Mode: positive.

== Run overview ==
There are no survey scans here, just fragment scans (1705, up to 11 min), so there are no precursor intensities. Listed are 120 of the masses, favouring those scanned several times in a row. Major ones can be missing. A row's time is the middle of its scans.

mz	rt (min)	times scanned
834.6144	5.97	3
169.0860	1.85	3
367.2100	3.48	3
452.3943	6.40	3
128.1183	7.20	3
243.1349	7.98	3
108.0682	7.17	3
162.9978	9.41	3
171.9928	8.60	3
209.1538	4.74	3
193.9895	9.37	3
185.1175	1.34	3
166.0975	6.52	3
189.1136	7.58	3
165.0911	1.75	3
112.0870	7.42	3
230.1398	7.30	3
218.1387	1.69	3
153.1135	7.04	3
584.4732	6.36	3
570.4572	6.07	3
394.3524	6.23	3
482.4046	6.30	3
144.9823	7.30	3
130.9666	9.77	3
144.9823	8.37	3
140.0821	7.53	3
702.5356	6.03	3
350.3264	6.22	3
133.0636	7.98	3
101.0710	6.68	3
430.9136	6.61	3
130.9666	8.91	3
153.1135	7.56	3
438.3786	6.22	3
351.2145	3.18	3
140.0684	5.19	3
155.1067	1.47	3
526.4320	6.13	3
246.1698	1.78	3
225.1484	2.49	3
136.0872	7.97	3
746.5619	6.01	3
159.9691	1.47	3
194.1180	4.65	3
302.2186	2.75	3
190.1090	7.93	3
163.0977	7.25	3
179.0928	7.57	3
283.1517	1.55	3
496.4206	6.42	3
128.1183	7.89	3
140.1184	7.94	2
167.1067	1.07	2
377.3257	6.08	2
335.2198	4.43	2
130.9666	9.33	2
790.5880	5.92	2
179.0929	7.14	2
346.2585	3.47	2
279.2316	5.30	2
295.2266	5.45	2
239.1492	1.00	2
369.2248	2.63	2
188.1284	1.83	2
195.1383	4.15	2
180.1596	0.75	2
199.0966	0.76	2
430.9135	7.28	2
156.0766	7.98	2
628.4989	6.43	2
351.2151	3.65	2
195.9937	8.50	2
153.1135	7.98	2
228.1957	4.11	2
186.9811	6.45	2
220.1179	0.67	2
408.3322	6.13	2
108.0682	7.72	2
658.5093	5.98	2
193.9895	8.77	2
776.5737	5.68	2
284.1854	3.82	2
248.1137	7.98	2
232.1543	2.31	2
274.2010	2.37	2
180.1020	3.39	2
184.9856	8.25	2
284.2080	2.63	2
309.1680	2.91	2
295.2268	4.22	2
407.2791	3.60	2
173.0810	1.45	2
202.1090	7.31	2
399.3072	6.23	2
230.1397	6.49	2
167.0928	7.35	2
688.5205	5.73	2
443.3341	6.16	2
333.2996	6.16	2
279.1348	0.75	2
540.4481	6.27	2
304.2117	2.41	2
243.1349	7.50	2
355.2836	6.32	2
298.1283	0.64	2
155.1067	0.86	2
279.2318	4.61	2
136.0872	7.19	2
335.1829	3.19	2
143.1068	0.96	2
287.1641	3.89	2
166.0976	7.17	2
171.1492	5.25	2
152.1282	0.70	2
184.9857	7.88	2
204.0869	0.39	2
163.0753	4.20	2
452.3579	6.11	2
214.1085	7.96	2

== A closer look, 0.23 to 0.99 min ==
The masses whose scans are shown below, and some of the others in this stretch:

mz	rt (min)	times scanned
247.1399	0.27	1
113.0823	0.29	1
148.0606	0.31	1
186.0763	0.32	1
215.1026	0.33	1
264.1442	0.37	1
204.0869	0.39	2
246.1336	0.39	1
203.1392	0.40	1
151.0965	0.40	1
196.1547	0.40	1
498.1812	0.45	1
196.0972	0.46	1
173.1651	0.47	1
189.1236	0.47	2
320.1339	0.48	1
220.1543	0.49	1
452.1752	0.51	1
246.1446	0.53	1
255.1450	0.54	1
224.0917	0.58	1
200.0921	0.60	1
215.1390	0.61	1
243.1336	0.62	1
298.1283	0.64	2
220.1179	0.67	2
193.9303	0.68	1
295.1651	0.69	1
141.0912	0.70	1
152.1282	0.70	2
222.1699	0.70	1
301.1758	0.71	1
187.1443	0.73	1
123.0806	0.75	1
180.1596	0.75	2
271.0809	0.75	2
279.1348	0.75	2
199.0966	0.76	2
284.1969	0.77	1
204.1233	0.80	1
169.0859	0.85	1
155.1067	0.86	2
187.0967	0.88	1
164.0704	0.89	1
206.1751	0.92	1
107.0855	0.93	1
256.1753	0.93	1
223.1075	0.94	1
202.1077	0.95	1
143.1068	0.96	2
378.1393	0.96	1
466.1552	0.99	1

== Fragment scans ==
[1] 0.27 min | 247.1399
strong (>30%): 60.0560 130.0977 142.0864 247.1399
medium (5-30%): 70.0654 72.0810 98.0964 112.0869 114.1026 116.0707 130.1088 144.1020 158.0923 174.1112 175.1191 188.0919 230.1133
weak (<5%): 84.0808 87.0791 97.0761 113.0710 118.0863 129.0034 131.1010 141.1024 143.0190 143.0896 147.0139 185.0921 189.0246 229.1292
C9H19N4O4+; most likely C9H18N4O4 as [M+H]+. No structure assigned. (p = 0.97). Likely class: Carboxylic acids and derivatives.
Fragment ions: 247.1399: precursor; 230.1133: C9H16N3O4+ loss of NH3; 229.1292: C9H17N4O3+ loss of H2O; 188.0919: C8H14NO4+ loss of CH5N3; 185.0921: C8H13N2O3+ loss of CH6N2O; 175.1191: C6H15N4O2+ loss of C3H4O2; 158.0923: C6H12N3O2+ loss of C3H7NO2; 144.1020: C7H14NO2+; 142.0864: C7H12NO2+; 141.1024: C7H13N2O+; 130.0977: C5H12N3O+; 116.0707: C5H10NO2+; 114.1026: C5H12N3+; 113.0710: C5H9N2O+; 112.0869: C5H10N3+; 98.0964: C6H12N+; 72.0810: C4H10N+; 70.0654: C4H8N+
Ranked candidates for C9H18N4O4 [M+H]+: Octopine, CC(NC(CCCNC(=N)N)C(=O)O)C(=O)O (46%); none of these (54%)

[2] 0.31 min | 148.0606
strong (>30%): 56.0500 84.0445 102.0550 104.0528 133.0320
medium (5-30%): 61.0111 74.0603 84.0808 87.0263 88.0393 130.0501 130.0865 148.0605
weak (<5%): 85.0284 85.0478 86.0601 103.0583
Composition C5H10NO4+; not identified further. (p = 1.00). Likely class: Carboxylic acids and derivatives.
Fragment ions: 148.0605: precursor; 130.0501: C5H8NO3+ loss of H2O; 102.0550: C4H8NO2+ loss of CH2O2; 88.0393: C3H6NO2+ loss of C2H4O2; 85.0284: C4H5O2+ loss of CH5NO2; 84.0445: C4H6NO+ loss of CH2O2 + H2O; 74.0603: C3H8NO+ loss of C2H2O3; 56.0500: C3H6N+ loss of C2H4O4

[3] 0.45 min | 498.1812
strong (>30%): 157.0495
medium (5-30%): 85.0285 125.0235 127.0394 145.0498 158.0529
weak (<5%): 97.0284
C19H32NO14+; most likely C19H28O14 as [M+NH4]+. No structure assigned. (p = 0.98).
Fragment ions: 157.0495: C7H9O4+; 145.0498: C6H9O4+; 127.0394: C6H7O3+; 125.0235: C6H5O3+; 97.0284: C5H5O2+; 85.0285: C4H5O2+
Ranked candidates for C19H28O14 [M+NH4]+: COc1cc(OC2OC(COC3OC(CO)C(O)C(O)C3O)C(O)C(O)C2O)cc(O)c1O (in silico) (9%); COc1c(O)cc(OC2OC(COC3OC(CO)C(O)C(O)C3O)C(O)C(O)C2O)cc1O (in silico) (4%); none of these (87%)

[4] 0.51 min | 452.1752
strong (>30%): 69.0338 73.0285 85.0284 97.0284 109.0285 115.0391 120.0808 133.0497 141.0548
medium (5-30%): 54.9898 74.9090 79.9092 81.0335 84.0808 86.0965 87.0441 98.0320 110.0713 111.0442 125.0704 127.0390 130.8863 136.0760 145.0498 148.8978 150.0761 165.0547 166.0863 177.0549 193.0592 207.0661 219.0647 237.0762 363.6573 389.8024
Composition C18H30NO12+; not identified further. (p = 0.99).
Fragment ions: 237.0762: C12H13O5+; 219.0647: C12H11O4+; 207.0661: C11H11O4+; 177.0549: C10H9O3+; 166.0863: C9H12NO2+; 165.0547: C9H9O3+; 150.0761: C5H12NO4+; 145.0498: C6H9O4+; 141.0548: C7H9O3+; 133.0497: C5H9O4+; 127.0390: C6H7O3+; 115.0391: C5H7O3+; 111.0442: C6H7O2+; 109.0285: C6H5O2+; 97.0284: C5H5O2+; 87.0441: C4H7O2+; 85.0284: C4H5O2+; 81.0335: C5H5O+; 73.0285: C3H5O2+; 69.0338: C4H5O+

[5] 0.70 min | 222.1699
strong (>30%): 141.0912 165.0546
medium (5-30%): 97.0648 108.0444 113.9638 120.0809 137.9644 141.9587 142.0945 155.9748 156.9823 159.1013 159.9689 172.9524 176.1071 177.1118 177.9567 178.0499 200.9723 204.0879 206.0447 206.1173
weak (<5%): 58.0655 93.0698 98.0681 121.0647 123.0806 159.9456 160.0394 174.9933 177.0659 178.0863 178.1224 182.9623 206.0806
C10H24NO4+; most likely C10H20O4 as [M+NH4]+. No structure assigned. (p = 0.95).
Fragment ions: 177.1118: C8H17O4+ loss of C2H7N; 159.1013: C8H15O3+; 141.0912: C8H13O2+; 97.0648: C6H9O+

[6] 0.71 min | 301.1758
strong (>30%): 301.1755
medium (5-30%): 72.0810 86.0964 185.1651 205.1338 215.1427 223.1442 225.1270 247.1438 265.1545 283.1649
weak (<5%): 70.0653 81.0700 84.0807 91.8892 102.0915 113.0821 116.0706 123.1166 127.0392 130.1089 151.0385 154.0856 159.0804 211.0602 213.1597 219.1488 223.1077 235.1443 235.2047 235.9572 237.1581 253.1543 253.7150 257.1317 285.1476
Composition C14H25N2O5+; not identified further. (p = 0.98).
Fragment ions: 301.1755: precursor; 283.1649: C14H23N2O4+ loss of H2O; 265.1545: C14H21N2O3+ loss of 2 H2O; 253.1543: C13H21N2O3+ loss of CH4O2; 247.1438: C14H19N2O2+ loss of 3 H2O; 235.1443: C13H19N2O2+; 223.1442: C12H19N2O2+ loss of C2H6O3; 223.1077: C11H15N2O3+; 219.1488: C13H19N2O+; 213.1597: C11H21N2O2+ loss of C3H4O3; 205.1338: C12H17N2O+; 185.1651: C10H21N2O+; 159.0804: C11H11O+; 154.0856: C8H12NO2+; 151.0385: C8H7O3+; 127.0392: C6H7O3+; 123.1166: C9H15+; 116.0706: C5H10NO2+; 102.0915: C5H12NO+; 86.0964: C5H12N+; 84.0807: C5H10N+; 81.0700: C6H9+; 72.0810: C4H10N+; 70.0653: C4H8N+

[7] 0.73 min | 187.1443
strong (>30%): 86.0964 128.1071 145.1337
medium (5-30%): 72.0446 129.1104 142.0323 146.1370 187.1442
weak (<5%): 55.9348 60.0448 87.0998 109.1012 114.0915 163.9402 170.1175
Level 2: N-(5-acetamidopentyl)acetamide | C9H18N2O2 | [M+H]+ | CC(=O)NCCCCCNC(C)=O. (Carboxylic acids and derivatives).
Fragment ions: 187.1442: precursor; 145.1337: C7H17N2O+ loss of C2H2O; 128.1071: C7H14NO+ (piece *CCCCCNC(C)=O); 114.0915: C6H12NO+ (piece *CCCCNC(C)=O); 86.0964: C5H12N+; 72.0446: C3H6NO+; 60.0448: C2H6NO+

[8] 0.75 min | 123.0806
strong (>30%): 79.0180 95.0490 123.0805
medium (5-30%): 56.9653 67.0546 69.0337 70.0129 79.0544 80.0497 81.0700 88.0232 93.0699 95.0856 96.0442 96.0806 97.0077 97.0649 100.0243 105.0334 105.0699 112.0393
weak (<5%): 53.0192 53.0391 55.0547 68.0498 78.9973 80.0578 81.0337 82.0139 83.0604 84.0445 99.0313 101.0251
C8H11O+; most likely C8H10O as [M+H]+. No structure assigned. (p = 0.91).
Fragment ions: 123.0805: precursor; 105.0699: C8H9+ loss of H2O; 97.0649: C6H9O+ loss of C2H2; 95.0856: C7H11+ loss of CO; 95.0490: C6H7O+ loss of C2H4; 93.0699: C7H9+ loss of CH2O; 81.0700: C6H9+ loss of C2H2O; 81.0337: C5H5O+ loss of C3H6; 79.0544: C6H7+ loss of C2H4O; 79.0180: C5H3O+ loss of C3H8; 69.0337: C4H5O+ loss of C4H6; 67.0546: C5H7+ loss of C3H4O; 55.0547: C4H7+ loss of C4H4O; 53.0391: C4H5+ loss of C4H6O

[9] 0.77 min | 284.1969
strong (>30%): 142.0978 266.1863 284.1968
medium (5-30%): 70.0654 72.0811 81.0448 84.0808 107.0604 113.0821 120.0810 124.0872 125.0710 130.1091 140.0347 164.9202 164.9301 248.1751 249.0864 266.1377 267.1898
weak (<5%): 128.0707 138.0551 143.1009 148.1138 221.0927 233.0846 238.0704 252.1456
C14H26N3O3+; most likely C14H25N3O3 as [M+H]+. No structure assigned. (p = 0.94).
Fragment ions: 284.1968: precursor; 266.1863: C14H24N3O2+ loss of H2O; 248.1751: C14H22N3O+ loss of 2 H2O; 142.0978: C6H12N3O+; 140.0347: C6H6NO3+; 138.0551: C7H8NO2+; 128.0707: C6H10NO2+; 125.0710: C6H9N2O+; 124.0872: C6H10N3+; 120.0810: C8H10N+; 107.0604: C6H7N2+; 84.0808: C5H10N+; 81.0448: C4H5N2+; 72.0811: C4H10N+; 70.0654: C4H8N+
Ranked candidates for C14H25N3O3 [M+H]+: CCCCCC(O)CC(=O)NC(CO)Cc1cnc[nH]1 (in silico) (7%); CCC(O)CCCCC(=O)NC(CO)Cc1cnc[nH]1 (in silico) (3%); O=C(CCCCCCCO)NC(CO)Cc1cnc[nH]1 (in silico) (3%); none of these (87%)

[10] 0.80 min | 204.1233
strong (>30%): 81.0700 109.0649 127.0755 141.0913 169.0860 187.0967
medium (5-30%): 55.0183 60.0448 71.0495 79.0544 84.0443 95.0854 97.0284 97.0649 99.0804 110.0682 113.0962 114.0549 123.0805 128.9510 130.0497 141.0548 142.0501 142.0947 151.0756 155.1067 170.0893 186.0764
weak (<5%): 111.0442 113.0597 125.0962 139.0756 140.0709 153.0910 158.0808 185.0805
Composition C9H18NO4+; not identified further. (p = 1.00).
Fragment ions: 187.0967: C9H15O4+ loss of NH3; 169.0860: C9H13O3+ loss of H2O + NH3; 158.0808: C7H12NO3+ loss of C2H6O; 151.0756: C9H11O2+ loss of 2 H2O + NH3; 141.0913: C8H13O2+ loss of CH5NO2; 141.0548: C7H9O3+; 127.0755: C7H11O2+ loss of C2H7NO2; 125.0962: C8H13O+ loss of CH5NO3; 123.0805: C8H11O+; 113.0962: C7H13O+ loss of C2H5NO3; 113.0597: C6H9O2+ loss of C3H9NO2; 111.0442: C6H7O2+; 109.0649: C7H9O+; 99.0804: C6H11O+; 97.0649: C6H9O+; 97.0284: C5H5O2+; 95.0854: C7H11+; 81.0700: C6H9+; 79.0544: C6H7+; 71.0495: C4H7O+; 55.0183: C3H3O+

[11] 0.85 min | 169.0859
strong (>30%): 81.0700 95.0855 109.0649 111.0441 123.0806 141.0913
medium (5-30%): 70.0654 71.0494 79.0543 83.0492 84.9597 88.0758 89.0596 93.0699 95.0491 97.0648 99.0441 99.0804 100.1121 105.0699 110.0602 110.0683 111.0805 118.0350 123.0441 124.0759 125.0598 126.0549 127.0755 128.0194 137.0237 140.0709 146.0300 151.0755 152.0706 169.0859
Composition C9H13O3+; not identified further. (p = 1.00).
Fragment ions: 169.0859: precursor; 151.0755: C9H11O2+ loss of H2O; 141.0913: C8H13O2+ loss of CO; 127.0755: C7H11O2+ loss of C2H2O; 125.0598: C7H9O2+ loss of C2H4O; 123.0806: C8H11O+ loss of CH2O2; 123.0441: C7H7O2+ loss of C2H6O; 111.0805: C7H11O+ loss of C2H2O2; 111.0441: C6H7O2+ loss of C3H6O; 109.0649: C7H9O+ loss of C2H4O2; 105.0699: C8H9+ loss of CH2O2 + H2O; 99.0804: C6H11O+ loss of C3H2O2; 99.0441: C5H7O2+ loss of C4H6O; 97.0648: C6H9O+ loss of C3H4O2; 95.0855: C7H11+ loss of C2H2O3; 95.0491: C6H7O+ loss of C3H6O2; 93.0699: C7H9+ loss of C2H4O3; 89.0596: C4H9O2+ loss of C5H4O; 83.0492: C5H7O+ loss of C4H6O2; 81.0700: C6H9+ loss of C3H4O3; 79.0543: C6H7+ loss of C3H6O3; 71.0494: C4H7O+ loss of C5H6O2

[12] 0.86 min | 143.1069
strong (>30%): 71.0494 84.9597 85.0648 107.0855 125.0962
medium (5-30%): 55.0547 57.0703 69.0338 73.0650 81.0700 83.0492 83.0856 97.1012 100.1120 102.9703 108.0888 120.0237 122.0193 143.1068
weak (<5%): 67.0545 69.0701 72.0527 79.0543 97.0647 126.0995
Composition C8H15O2+; not identified further. (p = 1.00).
Fragment ions: 143.1068: precursor; 125.0962: C8H13O+ loss of H2O; 107.0855: C8H11+ loss of 2 H2O; 97.1012: C7H13+ loss of CH2O2; 85.0648: C5H9O+ loss of C3H6O; 83.0856: C6H11+ loss of C2H4O2; 83.0492: C5H7O+ loss of C3H8O; 81.0700: C6H9+ loss of C2H6O2; 79.0543: C6H7+; 73.0650: C4H9O+ loss of C4H6O; 71.0494: C4H7O+ loss of C4H8O; 69.0701: C5H9+ loss of C3H6O2; 69.0338: C4H5O+ loss of C4H10O; 67.0545: C5H7+ loss of C3H8O2; 57.0703: C4H9+ loss of C4H6O2; 55.0547: C4H7+ loss of C4H8O2

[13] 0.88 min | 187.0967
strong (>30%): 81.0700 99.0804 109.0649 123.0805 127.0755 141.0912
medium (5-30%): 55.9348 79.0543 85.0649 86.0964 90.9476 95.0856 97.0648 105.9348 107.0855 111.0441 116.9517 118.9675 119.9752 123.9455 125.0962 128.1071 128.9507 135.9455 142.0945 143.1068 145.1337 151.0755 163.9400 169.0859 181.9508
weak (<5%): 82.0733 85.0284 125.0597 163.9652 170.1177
C9H15O4+; most likely C9H14O4 as [M+H]+. No structure assigned. (p = 0.98).
Fragment ions: 169.0859: C9H13O3+ loss of H2O; 151.0755: C9H11O2+ loss of 2 H2O; 143.1068: C8H15O2+ loss of CO2; 141.0912: C8H13O2+ loss of CH2O2; 127.0755: C7H11O2+ loss of C2H4O2; 125.0962: C8H13O+ loss of CH2O3; 125.0597: C7H9O2+ loss of C2H6O2; 123.0805: C8H11O+ loss of CH2O2 + H2O; 111.0441: C6H7O2+ loss of C3H8O2; 109.0649: C7H9O+ loss of C2H6O3; 107.0855: C8H11+ loss of CH4O4; 99.0804: C6H11O+ loss of C3H4O3; 97.0648: C6H9O+ loss of C3H6O3; 95.0856: C7H11+ loss of C2H4O4; 85.0649: C5H9O+; 85.0284: C4H5O2+; 81.0700: C6H9+; 79.0543: C6H7+

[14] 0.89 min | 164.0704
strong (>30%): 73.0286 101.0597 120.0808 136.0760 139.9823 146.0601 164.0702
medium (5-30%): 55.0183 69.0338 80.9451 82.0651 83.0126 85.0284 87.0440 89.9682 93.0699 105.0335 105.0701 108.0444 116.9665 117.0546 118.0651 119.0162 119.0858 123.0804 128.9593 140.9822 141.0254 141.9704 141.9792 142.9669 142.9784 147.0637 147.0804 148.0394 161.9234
C9H10NO2+; most likely C9H9NO2 as [M+H]+. No structure assigned. (p = 0.76).
Fragment ions: 164.0702: precursor; 148.0394: C8H6NO2+ loss of CH4; 146.0601: C9H8NO+ loss of H2O; 136.0760: C8H10NO+ loss of CO; 120.0808: C8H10N+ loss of CO2; 118.0651: C8H8N+ loss of CH2O2; 108.0444: C6H6NO+ loss of C3H4O; 105.0701: C8H9+ loss of CHNO2; 105.0335: C7H5O+ loss of C2H5NO; 93.0699: C7H9+ loss of C2HNO2; 87.0440: C4H7O2+ loss of C5H3N; 85.0284: C4H5O2+ loss of C5H5N; 83.0126: C4H3O2+ loss of C5H7N; 82.0651: C5H8N+ loss of C4H2O2; 73.0286: C3H5O2+ loss of C6H5N; 69.0338: C4H5O+ loss of C5H5NO; 55.0183: C3H3O+

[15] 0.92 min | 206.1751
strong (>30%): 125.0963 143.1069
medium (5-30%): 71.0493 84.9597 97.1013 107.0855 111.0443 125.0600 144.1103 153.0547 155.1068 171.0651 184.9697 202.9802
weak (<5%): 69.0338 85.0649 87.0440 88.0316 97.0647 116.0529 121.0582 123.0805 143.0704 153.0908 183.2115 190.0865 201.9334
C10H24NO3+; most likely C10H20O3 as [M+NH4]+. No structure assigned. (p = 0.95).
Fragment ions: 143.1069: C8H15O2+; 125.0963: C8H13O+; 107.0855: C8H11+; 97.1013: C7H13+; 97.0647: C6H9O+; 87.0440: C4H7O2+; 71.0493: C4H7O+

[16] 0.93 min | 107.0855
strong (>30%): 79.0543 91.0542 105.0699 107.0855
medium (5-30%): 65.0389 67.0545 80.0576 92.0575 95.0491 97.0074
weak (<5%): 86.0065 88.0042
Composition C8H11+; not identified further. (p = 1.00).
Fragment ions: 107.0855: precursor; 91.0542: C7H7+ loss of CH4; 79.0543: C6H7+ loss of C2H4; 67.0545: C5H7+ loss of C3H4; 65.0389: C5H5+ loss of C3H6

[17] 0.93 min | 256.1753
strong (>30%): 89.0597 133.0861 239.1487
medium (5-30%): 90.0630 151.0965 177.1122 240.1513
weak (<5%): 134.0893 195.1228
[M+NH4]+ of C10H22O6: pentaethylene glycol, OCCOCCOCCOCCOCCO. (p = 0.91). Likely class: Organooxygen compounds.
Fragment ions: 239.1487: C10H23O6+ loss of NH3; 195.1228: C8H19O5+ (piece *OCCOCCOCCOCCO); 177.1122: C8H17O4+ (piece *CCOCCOCCOCCO); 151.0965: C6H15O4+ (piece *OCCOCCOCCO); 133.0861: C6H13O3+ (piece *CCOCCOCCO); 89.0597: C4H9O2+ (piece *CCOCCO)
Ranked candidates for C10H22O6 [M+NH4]+: pentaethylene glycol, OCCOCCOCCOCCOCCO (91%); none of these (9%)

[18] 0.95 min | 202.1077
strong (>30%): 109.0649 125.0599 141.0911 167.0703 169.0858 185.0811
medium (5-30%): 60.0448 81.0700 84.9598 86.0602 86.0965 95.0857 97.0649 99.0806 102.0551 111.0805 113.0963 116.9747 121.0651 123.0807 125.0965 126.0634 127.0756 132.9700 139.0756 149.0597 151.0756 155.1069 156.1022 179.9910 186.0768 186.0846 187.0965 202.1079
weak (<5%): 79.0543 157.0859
Composition C9H16NO4+; not identified further. (p = 0.98).
Fragment ions: 202.1079: precursor; 186.0768: C8H12NO4+ loss of CH4; 185.0811: C9H13O4+ loss of NH3; 167.0703: C9H11O3+ loss of H2O + NH3; 157.0859: C8H13O3+ loss of CH3NO; 156.1022: C8H14NO2+ loss of CH2O2; 149.0597: C9H9O2+ loss of 2 H2O + NH3; 141.0911: C8H13O2+ loss of CH3NO2; 139.0756: C8H11O2+ loss of CH5NO2; 127.0756: C7H11O2+ loss of C2H5NO2; 125.0965: C8H13O+ loss of CH3NO3; 125.0599: C7H9O2+ loss of C2H7NO2; 123.0807: C8H11O+ loss of CH5NO3; 121.0651: C8H9O+; 113.0963: C7H13O+ loss of C2H3NO3; 111.0805: C7H11O+ loss of C2H5NO3; 109.0649: C7H9O+ loss of C2H7NO3; 99.0806: C6H11O+; 97.0649: C6H9O+; 95.0857: C7H11+; 81.0700: C6H9+; 79.0543: C6H7+

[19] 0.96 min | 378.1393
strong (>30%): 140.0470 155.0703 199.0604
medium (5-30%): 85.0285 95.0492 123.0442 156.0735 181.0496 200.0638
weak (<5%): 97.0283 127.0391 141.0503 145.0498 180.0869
Glucosyringic acid, COc1cc(C(=O)O)cc(OC)c1OC1OC(CO)C(O)C(O)C1O or a close isomer (C15H20O10, [M+NH4]+). (p = 0.94). Likely class: Tannins.
Fragment ions: 199.0604: C9H11O5+; 181.0496: C9H9O4+; 155.0703: C8H11O3+; 140.0470: C7H8O3+•; 123.0442: C7H7O2+; 95.0492: C6H7O+; 85.0285: C4H5O2+
Ranked candidates for C15H20O10 [M+NH4]+: Glucosyringic acid, COc1cc(C(=O)O)cc(OC)c1OC1OC(CO)C(O)C(O)C1O (40%); Benzoic acid + 1O, 2MeO, O-Hex, COc1cc(C(=O)OC2OC(CO)C(O)C(O)C2O)cc(OC)c1O (12%); none of these (48%)

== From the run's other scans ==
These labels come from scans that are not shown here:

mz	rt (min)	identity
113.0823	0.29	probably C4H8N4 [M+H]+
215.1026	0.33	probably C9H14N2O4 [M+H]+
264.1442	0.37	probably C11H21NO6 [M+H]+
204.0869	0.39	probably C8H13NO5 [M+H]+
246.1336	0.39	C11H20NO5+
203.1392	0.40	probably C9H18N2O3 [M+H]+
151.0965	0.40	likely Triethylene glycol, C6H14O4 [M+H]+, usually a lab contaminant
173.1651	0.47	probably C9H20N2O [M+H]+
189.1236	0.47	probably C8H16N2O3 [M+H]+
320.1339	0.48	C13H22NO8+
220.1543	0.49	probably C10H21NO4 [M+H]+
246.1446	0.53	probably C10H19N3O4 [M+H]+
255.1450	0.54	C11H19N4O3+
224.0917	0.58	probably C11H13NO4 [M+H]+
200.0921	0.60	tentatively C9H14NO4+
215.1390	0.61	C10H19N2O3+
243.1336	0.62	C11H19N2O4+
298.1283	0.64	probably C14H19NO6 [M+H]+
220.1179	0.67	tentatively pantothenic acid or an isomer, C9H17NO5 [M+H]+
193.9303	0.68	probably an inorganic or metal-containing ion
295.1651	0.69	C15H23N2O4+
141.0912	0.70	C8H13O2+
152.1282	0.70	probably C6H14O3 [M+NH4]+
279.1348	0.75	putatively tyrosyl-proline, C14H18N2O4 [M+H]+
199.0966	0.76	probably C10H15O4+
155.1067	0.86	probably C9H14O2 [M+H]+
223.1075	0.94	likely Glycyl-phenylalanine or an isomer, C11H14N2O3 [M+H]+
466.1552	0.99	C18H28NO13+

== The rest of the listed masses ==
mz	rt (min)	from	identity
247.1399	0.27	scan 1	probably C9H18N4O4 [M+H]+
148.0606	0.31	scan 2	C5H10NO4+
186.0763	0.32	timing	probably [M+H-H2O]+ of the molecule that gives 204.0869 (C8H13NO5)
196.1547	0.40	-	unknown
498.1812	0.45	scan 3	probably C19H28O14 [M+NH4]+
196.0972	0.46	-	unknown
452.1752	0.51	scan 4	C18H30NO12+
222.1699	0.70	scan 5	probably C10H20O4 [M+NH4]+
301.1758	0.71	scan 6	C14H25N2O5+
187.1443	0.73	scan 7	putatively N-(5-acetamidopentyl)acetamide, C9H18N2O2 [M+H]+
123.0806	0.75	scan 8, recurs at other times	probably C8H10O [M+H]+ (perhaps background, or a peak's tail)
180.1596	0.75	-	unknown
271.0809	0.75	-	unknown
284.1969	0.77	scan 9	probably C14H25N3O3 [M+H]+
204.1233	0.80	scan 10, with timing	probably [M+NH4]+ of the molecule that gives 187.0967 (C9H14O4)
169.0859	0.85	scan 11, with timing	probably [M+H-H2O]+ of the molecule that gives 187.0967 (C9H14O4)
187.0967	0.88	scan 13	probably C9H14O4 [M+H]+
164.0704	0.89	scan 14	probably C9H9NO2 [M+H]+
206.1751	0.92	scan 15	probably C10H20O3 [M+NH4]+
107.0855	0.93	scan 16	C8H11+
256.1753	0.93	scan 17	pentaethylene glycol, C10H22O6 [M+NH4]+, usually a lab contaminant
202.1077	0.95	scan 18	C9H16NO4+
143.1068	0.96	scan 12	C8H15O2+
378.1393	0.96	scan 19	Glucosyringic acid or an isomer, C15H20O10 [M+NH4]+

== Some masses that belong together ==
- At 0.39 min, 2 masses probably come from one molecule, C8H13NO5: 204.0869 [M+H]+ and 186.0763 [M+H-H2O]+.
- At 0.88 min, 3 masses probably come from one molecule, C9H14O4: 187.0967 [M+H]+, 204.1233 [M+NH4]+ and 169.0859 [M+H-H2O]+.